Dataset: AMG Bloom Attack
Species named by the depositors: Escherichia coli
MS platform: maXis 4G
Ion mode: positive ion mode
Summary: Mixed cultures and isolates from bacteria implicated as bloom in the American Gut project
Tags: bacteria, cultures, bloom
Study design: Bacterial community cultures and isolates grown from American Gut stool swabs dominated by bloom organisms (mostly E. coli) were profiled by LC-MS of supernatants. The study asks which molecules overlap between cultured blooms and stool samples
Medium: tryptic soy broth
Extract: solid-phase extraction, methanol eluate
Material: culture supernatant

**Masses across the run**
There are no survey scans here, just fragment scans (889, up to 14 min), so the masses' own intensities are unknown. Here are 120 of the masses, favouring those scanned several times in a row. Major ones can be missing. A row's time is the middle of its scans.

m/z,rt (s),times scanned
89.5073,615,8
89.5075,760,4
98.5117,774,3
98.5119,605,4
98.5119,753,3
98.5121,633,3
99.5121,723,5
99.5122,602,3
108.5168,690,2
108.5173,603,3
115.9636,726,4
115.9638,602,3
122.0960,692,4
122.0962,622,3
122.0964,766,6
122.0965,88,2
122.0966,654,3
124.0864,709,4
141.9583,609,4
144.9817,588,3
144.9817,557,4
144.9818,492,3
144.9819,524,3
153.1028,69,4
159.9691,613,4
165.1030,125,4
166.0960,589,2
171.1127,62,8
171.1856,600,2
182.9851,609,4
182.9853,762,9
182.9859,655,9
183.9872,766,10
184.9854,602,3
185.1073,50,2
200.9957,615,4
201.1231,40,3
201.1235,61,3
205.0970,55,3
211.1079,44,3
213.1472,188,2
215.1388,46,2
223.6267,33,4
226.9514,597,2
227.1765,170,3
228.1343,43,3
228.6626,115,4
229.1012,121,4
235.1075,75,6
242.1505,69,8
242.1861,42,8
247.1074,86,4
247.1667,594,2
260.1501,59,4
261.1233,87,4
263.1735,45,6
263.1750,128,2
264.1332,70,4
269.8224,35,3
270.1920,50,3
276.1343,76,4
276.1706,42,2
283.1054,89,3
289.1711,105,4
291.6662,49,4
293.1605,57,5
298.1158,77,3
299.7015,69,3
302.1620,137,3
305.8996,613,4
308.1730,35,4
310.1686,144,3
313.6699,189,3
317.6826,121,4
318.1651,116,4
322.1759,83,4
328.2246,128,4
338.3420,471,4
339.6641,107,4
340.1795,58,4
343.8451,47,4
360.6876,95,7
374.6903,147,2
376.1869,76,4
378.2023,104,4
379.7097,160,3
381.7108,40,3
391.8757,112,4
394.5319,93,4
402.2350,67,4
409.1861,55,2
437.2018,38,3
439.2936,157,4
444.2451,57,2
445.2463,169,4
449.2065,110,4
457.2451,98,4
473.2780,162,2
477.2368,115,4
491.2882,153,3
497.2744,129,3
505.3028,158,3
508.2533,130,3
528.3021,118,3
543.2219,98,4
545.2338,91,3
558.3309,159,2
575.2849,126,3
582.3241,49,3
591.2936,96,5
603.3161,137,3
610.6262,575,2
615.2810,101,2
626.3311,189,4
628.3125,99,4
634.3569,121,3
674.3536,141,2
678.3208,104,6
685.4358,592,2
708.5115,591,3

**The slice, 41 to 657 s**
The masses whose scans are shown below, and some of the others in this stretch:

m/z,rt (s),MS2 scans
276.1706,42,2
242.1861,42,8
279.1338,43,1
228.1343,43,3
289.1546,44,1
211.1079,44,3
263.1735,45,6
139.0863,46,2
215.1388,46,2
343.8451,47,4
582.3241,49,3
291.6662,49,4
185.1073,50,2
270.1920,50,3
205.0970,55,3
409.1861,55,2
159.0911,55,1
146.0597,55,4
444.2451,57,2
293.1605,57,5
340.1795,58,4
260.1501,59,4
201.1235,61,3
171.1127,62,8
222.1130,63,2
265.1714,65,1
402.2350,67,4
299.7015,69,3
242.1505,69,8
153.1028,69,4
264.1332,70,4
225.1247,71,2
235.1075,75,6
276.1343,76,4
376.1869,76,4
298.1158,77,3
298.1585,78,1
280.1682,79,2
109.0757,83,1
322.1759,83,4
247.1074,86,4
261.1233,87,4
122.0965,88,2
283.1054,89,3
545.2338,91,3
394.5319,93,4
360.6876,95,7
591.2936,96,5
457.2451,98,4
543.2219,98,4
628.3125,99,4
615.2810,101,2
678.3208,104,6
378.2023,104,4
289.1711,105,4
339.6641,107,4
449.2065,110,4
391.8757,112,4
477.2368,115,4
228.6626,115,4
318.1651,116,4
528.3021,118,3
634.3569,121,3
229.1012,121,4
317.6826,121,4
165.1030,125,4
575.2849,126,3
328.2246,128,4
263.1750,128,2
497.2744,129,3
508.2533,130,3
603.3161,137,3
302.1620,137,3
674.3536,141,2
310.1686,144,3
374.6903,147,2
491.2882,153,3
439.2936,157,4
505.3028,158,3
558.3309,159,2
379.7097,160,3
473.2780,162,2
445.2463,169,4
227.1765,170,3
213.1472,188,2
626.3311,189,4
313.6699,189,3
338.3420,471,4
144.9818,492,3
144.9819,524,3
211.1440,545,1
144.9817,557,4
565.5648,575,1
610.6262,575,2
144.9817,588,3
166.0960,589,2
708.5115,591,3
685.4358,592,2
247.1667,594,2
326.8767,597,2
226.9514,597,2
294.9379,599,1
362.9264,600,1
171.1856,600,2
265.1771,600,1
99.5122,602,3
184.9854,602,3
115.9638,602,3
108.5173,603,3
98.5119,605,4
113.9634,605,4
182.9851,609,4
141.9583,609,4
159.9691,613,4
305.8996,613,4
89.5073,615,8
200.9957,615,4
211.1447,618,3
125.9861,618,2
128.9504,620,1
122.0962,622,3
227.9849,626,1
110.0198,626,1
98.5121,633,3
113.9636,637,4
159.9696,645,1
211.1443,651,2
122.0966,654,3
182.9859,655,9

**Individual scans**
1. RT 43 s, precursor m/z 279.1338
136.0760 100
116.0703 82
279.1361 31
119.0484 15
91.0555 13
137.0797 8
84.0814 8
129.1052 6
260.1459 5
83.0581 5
C14H18N2O4, [M+H]+: tyrosyl-proline or an isomer (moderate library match). NC(Cc1ccc(O)cc1)C(=O)N1CCCC1C(=O)O. (Organic acids and derivatives > Carboxylic acids and derivatives).
Peak formulas, by exact mass:
  279.1361: precursor
  136.0760: C8H10NO+
  119.0484: C8H7O+
  116.0703: C5H10NO2+
  91.0555: C7H7+
  84.0814: C5H10N+

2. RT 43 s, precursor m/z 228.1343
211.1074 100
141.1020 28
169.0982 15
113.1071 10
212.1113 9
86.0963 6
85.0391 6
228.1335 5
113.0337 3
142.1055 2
C10H18N3O3+; most likely C10H17N3O3 as [M+H]+. No structure assigned. Likely class: Carboxylic acids and derivatives.
Structure candidates for C10H17N3O3 [M+H]+, most likely first:
  0.39 Cordycedipeptide A, CCC(C)C1NC(=O)C(CC(N)=O)NC1=O
  0.20 CC(C)CC1NC(=O)C(CC(N)=O)NC1=O
  0.41 none of these
Peak formulas, by exact mass:
  228.1335: precursor
  211.1074: C10H15N2O3+ (NH3 lost)
  169.0982: C8H13N2O2+ (C2H5NO lost)
  141.1020: C7H13N2O+ (C3H5NO2 lost)
  113.1071: C6H13N2+
  86.0963: C5H12N+
  85.0391: C3H5N2O+

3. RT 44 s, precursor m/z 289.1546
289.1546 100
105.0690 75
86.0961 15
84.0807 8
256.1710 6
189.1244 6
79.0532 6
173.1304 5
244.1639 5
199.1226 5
Ion formula probably C16H21N2O3+.
Peak formulas, by exact mass:
  289.1546: precursor
  199.1226: C13H15N2+ (C3H6O3 lost)
  189.1244: C8H17N2O3+
  173.1304: C13H17+
  105.0690: C8H9+
  86.0961: C5H12N+
  84.0807: C5H10N+
  79.0532: C6H7+

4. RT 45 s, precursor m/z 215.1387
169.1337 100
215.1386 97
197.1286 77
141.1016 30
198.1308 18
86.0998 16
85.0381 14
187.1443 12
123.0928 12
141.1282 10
Composition C10H19N2O3+; not identified further.
Peak formulas, by exact mass:
  215.1386: precursor
  197.1286: C10H17N2O2+ (H2O lost)
  187.1443: C9H19N2O2+ (CO lost)
  169.1337: C9H17N2O+ (CH2O2 lost)
  141.1282: C9H17O+ (CH2N2O2 lost)
  141.1016: C7H13N2O+ (C3H6O2 lost)
  123.0928: C7H11N2+ (C3H8O3 lost)
  85.0381: C3H5N2O+

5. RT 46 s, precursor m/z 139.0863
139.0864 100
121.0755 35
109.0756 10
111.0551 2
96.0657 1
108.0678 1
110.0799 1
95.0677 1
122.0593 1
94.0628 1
C7H11N2O+; most likely C7H10N2O as [M+H]+. No structure assigned.
Structure candidates for C7H10N2O [M+H]+, most likely first:
  0.23 2-(3-methylpyrazin-2-yl)ethanol, Cc1nccnc1CCO
  0.21 2-(6-methylpyrazin-2-yl)ethanol, Cc1cncc(CCO)n1
  0.05 2-(5-methylpyrazin-2-yl)ethanol, Cc1cnc(CCO)cn1
  0.03 3-(2-methyl-1H-imidazol-5-yl)prop-2-en-1-ol, Cc1ncc(C=CCO)[nH]1
  0.48 none of these
Peak formulas, by exact mass:
  139.0864: precursor
  121.0755: C7H9N2+ (H2O lost)
  111.0551: C5H7N2O+ (C2H4 lost)
  109.0756: C6H9N2+ (CH2O lost)

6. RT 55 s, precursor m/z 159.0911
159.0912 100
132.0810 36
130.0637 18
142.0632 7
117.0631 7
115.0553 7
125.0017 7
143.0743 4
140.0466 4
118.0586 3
C10H11N2+; most likely C10H10N2 as [M+H]+. No structure assigned. This scan alone may not settle the call.
Structure candidates for C10H10N2 [M+H]+, most likely first:
  0.22 1,5-Naphthalenediamine, Nc1cccc2c(N)cccc12
  0.06 1,2,3,4-tetrahydroisoquinoline-3-carbonitrile, N#CC1Cc2ccccc2CN1
  0.72 none of these
Peak formulas, by exact mass:
  159.0912: precursor
  142.0632: C10H8N+ (NH3 lost)
  132.0810: C9H10N+ (HCN lost)
  130.0637: C9H8N+ (CH3N lost)
  115.0553: C9H7+ (CH4N2 lost)

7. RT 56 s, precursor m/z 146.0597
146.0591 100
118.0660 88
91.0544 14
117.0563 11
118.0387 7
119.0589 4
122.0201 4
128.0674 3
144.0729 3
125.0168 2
Composition C9H8NO+; not identified further. Likely class: Indoles and derivatives. This scan alone may not settle the call.
Peak formulas, by exact mass:
  146.0591: precursor
  118.0660: C8H8N+ (CO lost)
  91.0544: C7H7+ (C2HNO lost)

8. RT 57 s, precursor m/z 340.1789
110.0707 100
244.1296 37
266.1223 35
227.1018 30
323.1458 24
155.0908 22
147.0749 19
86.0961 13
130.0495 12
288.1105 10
Tentatively Alogliptin, Cn1c(=O)cc(N2CCCC(N)C2)n(Cc2ccccc2C#N)c1=O (C18H21N5O2, [M+H]+). This scan alone may not settle the call.
Structure candidates for C18H21N5O2 [M+H]+, most likely first:
  0.55 Alogliptin, Cn1c(=O)cc(N2CCCC(N)C2)n(Cc2ccccc2C#N)c1=O
  0.45 none of these
Peak formulas, by exact mass:
  155.0908: C6H11N4O+
  110.0707: C5H8N3+
  86.0961: C5H12N+

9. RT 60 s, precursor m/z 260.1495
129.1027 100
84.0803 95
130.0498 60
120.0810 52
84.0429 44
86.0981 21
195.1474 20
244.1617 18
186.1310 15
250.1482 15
Ion formula probably C12H22NO5+. The call may need more than this one scan.

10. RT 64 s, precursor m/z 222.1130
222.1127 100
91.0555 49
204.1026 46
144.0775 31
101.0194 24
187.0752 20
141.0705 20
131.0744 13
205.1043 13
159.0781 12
C12H16NO3+; most likely C12H15NO3 as [M+H]+. No structure assigned.
Structure candidates for C12H15NO3 [M+H]+, most likely first:
  0.06 5-amino-4-oxo-6-phenylhexanoic acid, NC(Cc1ccccc1)C(=O)CCC(=O)O
  0.04 5-amino-4-hydroxy-6-phenylhex-2-enoic acid, NC(Cc1ccccc1)C(O)C=CC(=O)O
  0.90 none of these
Peak formulas, by exact mass:
  222.1127: precursor
  204.1026: C12H14NO2+ (H2O lost)
  187.0752: C12H11O2+ (H2O + NH3 lost)
  141.0705: C11H9+
  91.0555: C7H7+

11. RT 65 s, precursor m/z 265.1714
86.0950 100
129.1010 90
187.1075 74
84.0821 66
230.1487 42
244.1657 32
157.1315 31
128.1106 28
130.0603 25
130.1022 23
Low-mass fragments fit 86.0950 C5H12N+, 84.0821 C5H10N+. Commonly read as 86.0950 (leucine or isoleucine immonium), 84.0821 (lysine or pipecolate immonium), though other structures fit. Formula: undetermined. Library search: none.

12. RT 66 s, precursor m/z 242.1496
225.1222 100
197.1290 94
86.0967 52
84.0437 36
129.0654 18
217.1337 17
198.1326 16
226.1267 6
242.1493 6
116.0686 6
Tentatively CC(C)CC1NC(=O)C(CCC(N)=O)NC1=O or a related isomer (C11H19N3O3, [M+H]+). Likely class: Carboxylic acids and derivatives.
Peak formulas, by exact mass:
  242.1493: precursor
  225.1222: C11H17N2O3+ (NH3 lost)
  197.1290: C10H17N2O2+ (CH3NO lost)
  129.0654: C5H9N2O2+
  116.0686: C5H10NO2+
  86.0967: C5H12N+
  84.0437: C4H6NO+

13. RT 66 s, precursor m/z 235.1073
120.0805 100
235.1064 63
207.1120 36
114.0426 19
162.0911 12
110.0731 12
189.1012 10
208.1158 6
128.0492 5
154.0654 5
Tentatively CYCLO(-PHE-SER), O=C1NC(Cc2ccccc2)C(=O)NC1CO or a related isomer (C12H14N2O3, [M+H]+). Likely class: Carboxylic acids and derivatives.
Peak formulas, by exact mass:
  235.1064: precursor
  207.1120: C11H15N2O2+ (CO lost)
  189.1012: C11H13N2O+ (CH2O2 lost)
  162.0911: C10H12NO+ (C2H3NO2 lost)
  154.0654: C11H8N+
  128.0492: C9H6N+
  120.0805: C8H10N+

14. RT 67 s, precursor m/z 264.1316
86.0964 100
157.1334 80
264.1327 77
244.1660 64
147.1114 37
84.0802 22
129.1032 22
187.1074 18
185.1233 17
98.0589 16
Elutes with scan 12, and together they fit one molecule, C11H19N3O3, as [M+H]+ there and [M+Na]+ here. That would make the ion C11H19N3NaO3+.
Peak formulas, by exact mass:
  264.1327: precursor
  157.1334: C8H17N2O+
  147.1114: C6H15N2O2+
  129.1032: C6H13N2O+
  86.0964: C5H12N+
  84.0802: C5H10N+

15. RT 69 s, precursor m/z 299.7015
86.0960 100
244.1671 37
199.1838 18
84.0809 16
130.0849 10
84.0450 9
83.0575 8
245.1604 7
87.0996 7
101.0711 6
Low-mass fragments fit 86.0960 C5H12N+, 84.0809 C5H10N+, 84.0450 C4H6NO+. Commonly read as 86.0960 (leucine or isoleucine immonium), 84.0809 (lysine or pipecolate immonium), though other structures fit. Formula: undetermined. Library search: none.

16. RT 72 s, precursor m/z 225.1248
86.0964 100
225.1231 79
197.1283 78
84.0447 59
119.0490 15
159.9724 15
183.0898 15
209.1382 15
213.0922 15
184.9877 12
Comes out with scan 12, and the two masses fit one molecule, C11H19N3O3, as [M+H]+ there and [M+H-NH3]+ here. So this ion is probably C11H17N2O3+.
Structure candidates for C11H18N2O4 [M+H-H2O]+, most likely first:
  0.16 PyroglutamylIsoleucine, CCC(C)C(NC(=O)C1CCC(=O)N1)C(=O)O
  0.12 Pyroglutamylleucine, CC(C)CC(NC(=O)C1CCC(=O)N1)C(=O)O
  0.72 none of these
Peak formulas, by exact mass:
  225.1231: precursor
  197.1283: C10H17N2O2+ (CO lost)
  119.0490: C8H7O+
  86.0964: C5H12N+
  84.0447: C4H6NO+

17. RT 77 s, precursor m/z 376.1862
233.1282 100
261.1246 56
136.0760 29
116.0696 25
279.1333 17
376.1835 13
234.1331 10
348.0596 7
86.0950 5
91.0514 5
[M+H]+ of C19H25N3O5; probably Pro-Tyr-Pro, O=C(NC(Cc1ccc(O)cc1)C(=O)N1CCCC1C(=O)O)C1CCCN1 or a near isomer.
Peak formulas, by exact mass:
  376.1835: precursor
  279.1333: C14H19N2O4+ (C5H7NO lost)
  261.1246: C14H17N2O3+
  233.1282: C13H17N2O2+
  136.0760: C8H10NO+
  116.0696: C5H10NO2+
  91.0514: C2H7N2O2+
  86.0950: C5H12N+

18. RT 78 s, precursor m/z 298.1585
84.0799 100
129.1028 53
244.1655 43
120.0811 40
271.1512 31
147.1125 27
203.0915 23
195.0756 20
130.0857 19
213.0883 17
Low-mass fragments fit 120.0811 C8H10N+, 84.0799 C5H10N+. Commonly read as 120.0811 (phenylalanine immonium), 84.0799 (lysine or pipecolate immonium), though other structures fit. Formula: undetermined. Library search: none.

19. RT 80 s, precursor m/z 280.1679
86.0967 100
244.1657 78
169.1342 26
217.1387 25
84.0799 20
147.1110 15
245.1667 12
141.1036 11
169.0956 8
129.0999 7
Low-mass fragments fit 147.1110 C6H15N2O2+, 86.0967 C5H12N+, 84.0799 C5H10N+. Commonly read as 86.0967 (leucine or isoleucine immonium), 84.0799 (lysine or pipecolate immonium), though other structures fit. Formula: undetermined. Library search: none.

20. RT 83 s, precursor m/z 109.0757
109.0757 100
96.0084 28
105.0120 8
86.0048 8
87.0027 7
Ion formula probably C6H9N2+. This scan alone may not settle the call.

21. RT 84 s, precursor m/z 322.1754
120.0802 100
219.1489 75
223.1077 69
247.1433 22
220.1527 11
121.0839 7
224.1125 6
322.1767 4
[M+H]+ of C16H23N3O4; probably Val-Phe-Gly, CC(C)C(N)C(=O)NC(Cc1ccccc1)C(=O)NCC(=O)O or a near isomer. Likely class: Polypeptides.
Peak formulas, by exact mass:
  322.1767: precursor
  247.1433: C14H19N2O2+ (C2H5NO2 lost)
  223.1077: C11H15N2O3+ (C5H9NO lost)
  219.1489: C13H19N2O+
  120.0802: C8H10N+

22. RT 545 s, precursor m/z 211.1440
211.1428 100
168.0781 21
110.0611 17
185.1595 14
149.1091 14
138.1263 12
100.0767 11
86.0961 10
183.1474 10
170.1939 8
C11H19N2O2+; most likely C11H18N2O2 as [M+H]+. No structure assigned.

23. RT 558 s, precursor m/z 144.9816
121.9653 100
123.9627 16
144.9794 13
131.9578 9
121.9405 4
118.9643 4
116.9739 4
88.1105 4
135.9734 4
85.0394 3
Reads as inorganic or metal-containing ion.

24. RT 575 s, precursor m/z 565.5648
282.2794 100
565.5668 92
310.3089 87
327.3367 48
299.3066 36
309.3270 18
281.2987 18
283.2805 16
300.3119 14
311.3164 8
[M+H]+ of C36H72N2O2; probably N-[2-(hexadecanoylamino)ethyl]octadecanamide, CCCCCCCCCCCCCCCCCC(=O)NCCNC(=O)CCCCCCCCCCCCCCC or a near isomer.
Peak formulas, by exact mass:
  565.5668: precursor
  327.3367: C20H43N2O+
  310.3089: C20H40NO+
  309.3270: C20H41N2+
  299.3066: C18H39N2O+
  282.2794: C18H36NO+

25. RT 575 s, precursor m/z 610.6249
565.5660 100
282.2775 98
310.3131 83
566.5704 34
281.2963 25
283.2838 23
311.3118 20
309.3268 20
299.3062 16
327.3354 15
Ion formula probably C38H80N3O2+. This ion alone may not settle the call.
Peak formulas, by exact mass:
  565.5660: C36H73N2O2+ (C2H7N lost)
  327.3354: C20H43N2O+
  309.3268: C20H41N2+
  299.3062: C18H39N2O+
  282.2775: C18H36NO+
  281.2963: C18H37N2+

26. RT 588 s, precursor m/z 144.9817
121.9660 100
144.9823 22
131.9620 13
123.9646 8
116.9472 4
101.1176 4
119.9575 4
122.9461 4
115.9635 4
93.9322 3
Reads as inorganic or metal-containing ion.

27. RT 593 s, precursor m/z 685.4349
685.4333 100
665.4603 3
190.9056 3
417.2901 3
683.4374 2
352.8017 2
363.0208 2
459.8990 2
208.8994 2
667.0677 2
Ion formula probably C42H63NaO4P+. This ion alone may not settle the call.

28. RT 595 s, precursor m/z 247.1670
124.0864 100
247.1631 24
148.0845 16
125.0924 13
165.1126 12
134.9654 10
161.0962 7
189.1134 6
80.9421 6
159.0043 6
Ion formula probably C12H19N6+. This scan alone may not settle the call.
Peak formulas, by exact mass:
  247.1631: precursor
  189.1134: C10H13N4+ (C2H6N2 lost)
  165.1126: C8H13N4+ (C4H6N2 lost)
  124.0864: C6H10N3+

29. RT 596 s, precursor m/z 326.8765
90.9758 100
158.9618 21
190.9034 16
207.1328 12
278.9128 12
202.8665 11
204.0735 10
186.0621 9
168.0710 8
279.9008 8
Reads as inorganic or metal-containing ion.

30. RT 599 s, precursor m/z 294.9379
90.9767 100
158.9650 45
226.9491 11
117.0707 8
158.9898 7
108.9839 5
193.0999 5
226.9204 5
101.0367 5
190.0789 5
Reads as salt cluster ion.

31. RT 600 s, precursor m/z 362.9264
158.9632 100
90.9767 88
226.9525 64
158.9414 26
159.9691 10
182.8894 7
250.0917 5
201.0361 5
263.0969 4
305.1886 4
Reads as salt cluster ion.

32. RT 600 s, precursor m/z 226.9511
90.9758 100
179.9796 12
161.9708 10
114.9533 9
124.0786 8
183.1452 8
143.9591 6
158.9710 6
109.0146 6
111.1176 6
Reads as salt cluster ion. This scan alone may not settle the call.

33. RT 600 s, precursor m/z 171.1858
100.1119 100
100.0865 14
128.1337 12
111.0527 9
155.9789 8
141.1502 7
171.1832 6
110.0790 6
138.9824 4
C10H23N2+; most likely C10H22N2 as [M+H]+. No structure assigned. This scan alone may not settle the call.
Peak formulas, by exact mass:
  171.1832: precursor
  100.1119: C6H14N+ (C4H9N lost)

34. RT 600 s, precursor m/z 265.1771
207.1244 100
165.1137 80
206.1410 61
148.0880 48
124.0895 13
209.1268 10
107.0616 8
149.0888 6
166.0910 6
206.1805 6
Ion formula probably C12H21N6O+. This ion alone may not settle the call.
Peak formulas, by exact mass:
  207.1244: C10H15N4O+ (C2H6N2 lost)
  165.1137: C8H13N4+
  107.0616: C6H7N2+

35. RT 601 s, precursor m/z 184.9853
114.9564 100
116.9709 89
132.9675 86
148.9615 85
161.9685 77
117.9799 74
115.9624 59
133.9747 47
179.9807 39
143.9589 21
Reads as inorganic or metal-containing ion.

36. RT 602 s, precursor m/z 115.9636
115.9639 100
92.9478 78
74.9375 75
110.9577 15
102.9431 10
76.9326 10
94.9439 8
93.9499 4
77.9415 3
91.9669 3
Reads as inorganic or metal-containing ion.

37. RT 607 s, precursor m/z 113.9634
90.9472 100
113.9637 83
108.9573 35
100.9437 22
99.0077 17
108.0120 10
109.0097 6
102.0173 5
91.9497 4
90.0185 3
Reads as inorganic or metal-containing ion.

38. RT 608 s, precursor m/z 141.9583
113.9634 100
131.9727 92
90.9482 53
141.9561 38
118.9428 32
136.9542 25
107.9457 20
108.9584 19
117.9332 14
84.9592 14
Reads as inorganic or metal-containing ion.

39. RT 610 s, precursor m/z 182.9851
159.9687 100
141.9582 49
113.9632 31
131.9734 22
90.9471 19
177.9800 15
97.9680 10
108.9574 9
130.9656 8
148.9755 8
Reads as inorganic or metal-containing ion.

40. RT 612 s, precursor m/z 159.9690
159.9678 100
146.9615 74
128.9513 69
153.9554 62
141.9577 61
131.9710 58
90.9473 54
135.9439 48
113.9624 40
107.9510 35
Reads as inorganic or metal-containing ion.

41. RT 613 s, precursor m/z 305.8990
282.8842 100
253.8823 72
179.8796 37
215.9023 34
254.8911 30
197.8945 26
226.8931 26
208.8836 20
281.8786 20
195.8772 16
Reads as inorganic or metal-containing ion.

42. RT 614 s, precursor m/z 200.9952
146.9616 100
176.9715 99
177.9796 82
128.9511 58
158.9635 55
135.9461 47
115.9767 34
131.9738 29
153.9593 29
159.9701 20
Reads as inorganic or metal-containing ion.

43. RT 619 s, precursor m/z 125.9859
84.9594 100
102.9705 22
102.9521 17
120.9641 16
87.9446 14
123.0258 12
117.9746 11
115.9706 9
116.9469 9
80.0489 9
Probably not a sample metabolite as such: calcium adduct ion, CaC3H4NO2+. This scan alone may not settle the call.

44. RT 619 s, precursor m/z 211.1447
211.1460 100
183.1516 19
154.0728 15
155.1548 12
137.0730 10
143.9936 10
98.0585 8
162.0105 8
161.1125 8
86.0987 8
Ion formula probably C11H19N2O2+.

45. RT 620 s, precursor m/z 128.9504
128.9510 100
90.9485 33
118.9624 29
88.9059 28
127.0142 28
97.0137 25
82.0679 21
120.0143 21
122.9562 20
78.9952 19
Ion formula probably C2H3Cl2O2+. This scan alone may not settle the call. Much of the strong signal is not assigned to this ion.

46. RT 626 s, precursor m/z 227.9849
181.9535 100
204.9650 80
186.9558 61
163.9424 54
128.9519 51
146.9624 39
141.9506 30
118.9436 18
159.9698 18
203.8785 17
Reads as inorganic or metal-containing ion. This scan alone may not settle the call.

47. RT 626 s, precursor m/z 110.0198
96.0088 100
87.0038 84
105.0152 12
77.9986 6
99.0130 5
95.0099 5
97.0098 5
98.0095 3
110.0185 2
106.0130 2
Reads as inorganic or metal-containing ion. This scan alone may not settle the call.

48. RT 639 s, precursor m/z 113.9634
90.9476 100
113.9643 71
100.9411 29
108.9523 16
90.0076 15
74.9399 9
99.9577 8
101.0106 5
Reads as inorganic or metal-containing ion.

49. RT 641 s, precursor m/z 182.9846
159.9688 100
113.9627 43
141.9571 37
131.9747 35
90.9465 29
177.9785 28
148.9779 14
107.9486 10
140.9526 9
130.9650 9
Reads as inorganic or metal-containing ion.

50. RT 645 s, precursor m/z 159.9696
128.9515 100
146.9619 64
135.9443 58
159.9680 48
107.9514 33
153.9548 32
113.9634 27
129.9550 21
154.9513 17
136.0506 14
Reads as inorganic or metal-containing ion. This scan alone may not settle the call.

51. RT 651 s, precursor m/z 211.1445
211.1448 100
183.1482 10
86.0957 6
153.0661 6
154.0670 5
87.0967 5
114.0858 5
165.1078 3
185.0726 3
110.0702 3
Ion formula probably C11H19N2O2+.

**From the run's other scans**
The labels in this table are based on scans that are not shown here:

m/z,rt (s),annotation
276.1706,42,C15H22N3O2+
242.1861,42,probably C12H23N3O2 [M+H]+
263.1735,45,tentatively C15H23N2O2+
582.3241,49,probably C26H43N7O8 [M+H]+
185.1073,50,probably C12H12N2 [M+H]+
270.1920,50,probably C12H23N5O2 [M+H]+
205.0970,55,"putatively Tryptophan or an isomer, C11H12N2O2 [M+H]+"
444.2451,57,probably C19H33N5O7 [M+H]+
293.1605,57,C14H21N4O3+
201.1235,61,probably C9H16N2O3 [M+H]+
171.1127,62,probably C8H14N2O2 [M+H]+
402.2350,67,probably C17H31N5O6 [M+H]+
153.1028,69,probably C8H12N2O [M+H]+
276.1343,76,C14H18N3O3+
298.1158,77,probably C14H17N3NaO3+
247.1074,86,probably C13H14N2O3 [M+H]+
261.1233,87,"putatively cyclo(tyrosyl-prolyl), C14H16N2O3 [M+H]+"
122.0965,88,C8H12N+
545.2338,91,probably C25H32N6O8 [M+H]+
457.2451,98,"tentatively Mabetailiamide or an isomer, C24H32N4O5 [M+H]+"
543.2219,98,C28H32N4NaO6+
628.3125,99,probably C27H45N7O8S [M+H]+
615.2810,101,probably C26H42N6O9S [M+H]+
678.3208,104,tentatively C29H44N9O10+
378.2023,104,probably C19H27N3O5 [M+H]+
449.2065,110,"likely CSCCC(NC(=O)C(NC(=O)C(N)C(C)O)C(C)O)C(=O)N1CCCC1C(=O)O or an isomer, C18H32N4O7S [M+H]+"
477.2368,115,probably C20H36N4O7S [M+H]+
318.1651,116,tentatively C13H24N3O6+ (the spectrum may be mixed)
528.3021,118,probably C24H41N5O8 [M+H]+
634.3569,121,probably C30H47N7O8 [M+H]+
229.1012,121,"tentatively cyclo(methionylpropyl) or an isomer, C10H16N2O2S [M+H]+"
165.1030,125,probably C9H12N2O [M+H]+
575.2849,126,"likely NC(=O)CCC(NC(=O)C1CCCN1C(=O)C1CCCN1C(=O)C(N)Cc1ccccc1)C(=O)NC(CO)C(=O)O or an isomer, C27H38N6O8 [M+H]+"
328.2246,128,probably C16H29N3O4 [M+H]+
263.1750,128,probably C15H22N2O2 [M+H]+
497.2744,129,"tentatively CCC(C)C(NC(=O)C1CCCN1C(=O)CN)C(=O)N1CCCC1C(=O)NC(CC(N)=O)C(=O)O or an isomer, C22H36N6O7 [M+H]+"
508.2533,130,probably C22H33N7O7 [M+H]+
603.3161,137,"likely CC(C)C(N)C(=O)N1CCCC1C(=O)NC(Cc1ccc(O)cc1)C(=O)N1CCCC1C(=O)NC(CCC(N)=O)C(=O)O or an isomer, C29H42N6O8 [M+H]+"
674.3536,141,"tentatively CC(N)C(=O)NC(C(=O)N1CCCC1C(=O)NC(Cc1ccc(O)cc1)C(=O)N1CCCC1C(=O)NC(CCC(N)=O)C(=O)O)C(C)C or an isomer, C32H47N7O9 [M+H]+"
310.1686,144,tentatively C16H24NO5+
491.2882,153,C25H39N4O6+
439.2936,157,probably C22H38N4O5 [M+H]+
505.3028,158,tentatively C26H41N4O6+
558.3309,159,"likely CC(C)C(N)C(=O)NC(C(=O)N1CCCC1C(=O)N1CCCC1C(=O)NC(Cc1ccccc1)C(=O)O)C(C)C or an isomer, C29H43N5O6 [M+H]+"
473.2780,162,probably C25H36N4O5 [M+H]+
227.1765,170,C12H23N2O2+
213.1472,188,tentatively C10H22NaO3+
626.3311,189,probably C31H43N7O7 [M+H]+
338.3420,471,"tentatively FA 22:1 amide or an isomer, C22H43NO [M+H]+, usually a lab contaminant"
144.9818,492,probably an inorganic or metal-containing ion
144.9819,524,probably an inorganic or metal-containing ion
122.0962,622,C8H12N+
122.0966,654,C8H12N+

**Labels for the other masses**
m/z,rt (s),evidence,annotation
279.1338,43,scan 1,"tentatively tyrosyl-proline or an isomer, C14H18N2O4 [M+H]+"
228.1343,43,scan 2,probably C10H17N3O3 [M+H]+
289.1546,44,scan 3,tentatively C16H21N2O3+
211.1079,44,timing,probably [M+H-NH3]+ of the molecule that gives 228.1343 (C10H17N3O3)
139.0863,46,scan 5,probably C7H10N2O [M+H]+
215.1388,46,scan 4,C10H19N2O3+
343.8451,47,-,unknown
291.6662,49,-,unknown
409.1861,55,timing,probably [2M+H]+ of the molecule that gives 205.0970 (putatively Tryptophan or an isomer)
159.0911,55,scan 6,probably C10H10N2 [M+H]+
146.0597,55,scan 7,probably C9H8NO+
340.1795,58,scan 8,"tentatively Alogliptin, C18H21N5O2 [M+H]+"
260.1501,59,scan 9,tentatively C12H22NO5+
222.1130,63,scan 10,probably C12H15NO3 [M+H]+
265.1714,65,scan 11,unknown
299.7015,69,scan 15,unknown
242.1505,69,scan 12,"tentatively CC(C)CC1NC(=O)C(CCC(N)=O)NC1=O or an isomer, C11H19N3O3 [M+H]+"
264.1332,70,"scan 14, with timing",probably [M+Na]+ of the molecule that gives 242.1505 (tentatively CC(C)CC1NC(=O)C(CCC(N)=O)NC1=O or an isomer)
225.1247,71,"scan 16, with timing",probably [M+H-NH3]+ of the molecule that gives 242.1505 (tentatively CC(C)CC1NC(=O)C(CCC(N)=O)NC1=O or an isomer)
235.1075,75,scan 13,"tentatively CYCLO(-PHE-SER) or an isomer, C12H14N2O3 [M+H]+"
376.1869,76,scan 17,"likely Pro-Tyr-Pro or an isomer, C19H25N3O5 [M+H]+"
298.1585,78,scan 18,unknown
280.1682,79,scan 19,unknown
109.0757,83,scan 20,tentatively C6H9N2+
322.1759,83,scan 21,"likely Val-Phe-Gly or an isomer, C16H23N3O4 [M+H]+"
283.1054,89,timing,probably [M+Na]+ of the molecule that gives 261.1233 (putatively cyclo(tyrosyl-prolyl))
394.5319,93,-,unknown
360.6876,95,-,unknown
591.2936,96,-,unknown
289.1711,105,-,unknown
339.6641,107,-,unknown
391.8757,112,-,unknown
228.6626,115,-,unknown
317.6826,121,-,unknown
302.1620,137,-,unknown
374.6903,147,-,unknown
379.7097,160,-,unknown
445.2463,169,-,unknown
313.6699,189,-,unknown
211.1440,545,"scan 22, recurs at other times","probably C11H18N2O2 [M+H]+ (perhaps background, or a peak's tail)"
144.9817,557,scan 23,probably an inorganic or metal-containing ion
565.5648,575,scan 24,"likely N-[2-(hexadecanoylamino)ethyl]octadecanamide or an isomer, C36H72N2O2 [M+H]+, usually a lab contaminant"
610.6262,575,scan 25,tentatively C38H80N3O2+
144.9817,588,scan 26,probably an inorganic or metal-containing ion
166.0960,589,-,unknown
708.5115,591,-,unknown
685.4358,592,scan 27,tentatively C42H63NaO4P+
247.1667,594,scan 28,tentatively C12H19N6+
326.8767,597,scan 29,probably an inorganic or metal-containing ion
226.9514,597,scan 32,probably a salt cluster ion
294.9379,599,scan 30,probably a salt cluster ion
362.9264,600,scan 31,probably a salt cluster ion
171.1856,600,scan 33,probably C10H22N2 [M+H]+
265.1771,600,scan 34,tentatively C12H21N6O+
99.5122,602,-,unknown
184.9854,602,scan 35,probably an inorganic or metal-containing ion
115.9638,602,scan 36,probably an inorganic or metal-containing ion
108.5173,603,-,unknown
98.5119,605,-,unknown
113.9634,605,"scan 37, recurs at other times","probably an inorganic or metal-containing ion (perhaps background, or a peak's tail)"
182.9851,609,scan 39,probably an inorganic or metal-containing ion
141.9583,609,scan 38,probably an inorganic or metal-containing ion
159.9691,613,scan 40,probably an inorganic or metal-containing ion
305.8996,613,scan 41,probably an inorganic or metal-containing ion
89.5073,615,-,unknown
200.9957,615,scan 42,probably an inorganic or metal-containing ion
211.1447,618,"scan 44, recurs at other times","tentatively C11H19N2O2+ (perhaps background, or a peak's tail)"
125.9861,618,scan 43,probably a calcium adduct ion
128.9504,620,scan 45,tentatively C2H3Cl2O2+ (the spectrum may be mixed)
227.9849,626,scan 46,probably an inorganic or metal-containing ion
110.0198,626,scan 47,probably an inorganic or metal-containing ion
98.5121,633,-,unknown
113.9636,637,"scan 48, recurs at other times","probably an inorganic or metal-containing ion (perhaps background, or a peak's tail)"
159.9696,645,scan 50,probably an inorganic or metal-containing ion
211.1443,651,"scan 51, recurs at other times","tentatively C11H19N2O2+ (perhaps background, or a peak's tail)"
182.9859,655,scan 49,probably an inorganic or metal-containing ion

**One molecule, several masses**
- At 43 s, 2 masses probably come from one molecule, C10H17N3O3: 228.1343 [M+H]+ and 211.1079 [M+H-NH3]+.
- At 55 s, 2 masses probably come from one molecule, putatively Tryptophan or an isomer (C11H12N2O2): 205.0970 [M+H]+ and 409.1861 [2M+H]+.
- At 69 s, 3 masses probably come from one molecule, tentatively CC(C)CC1NC(=O)C(CCC(N)=O)NC1=O or an isomer (C11H19N3O3): 242.1505 [M+H]+, 264.1332 [M+Na]+ and 225.1247 [M+H-NH3]+.
- At 87 s, 2 masses probably come from one molecule, putatively cyclo(tyrosyl-prolyl) (C14H16N2O3): 261.1233 [M+H]+ and 283.1054 [M+Na]+.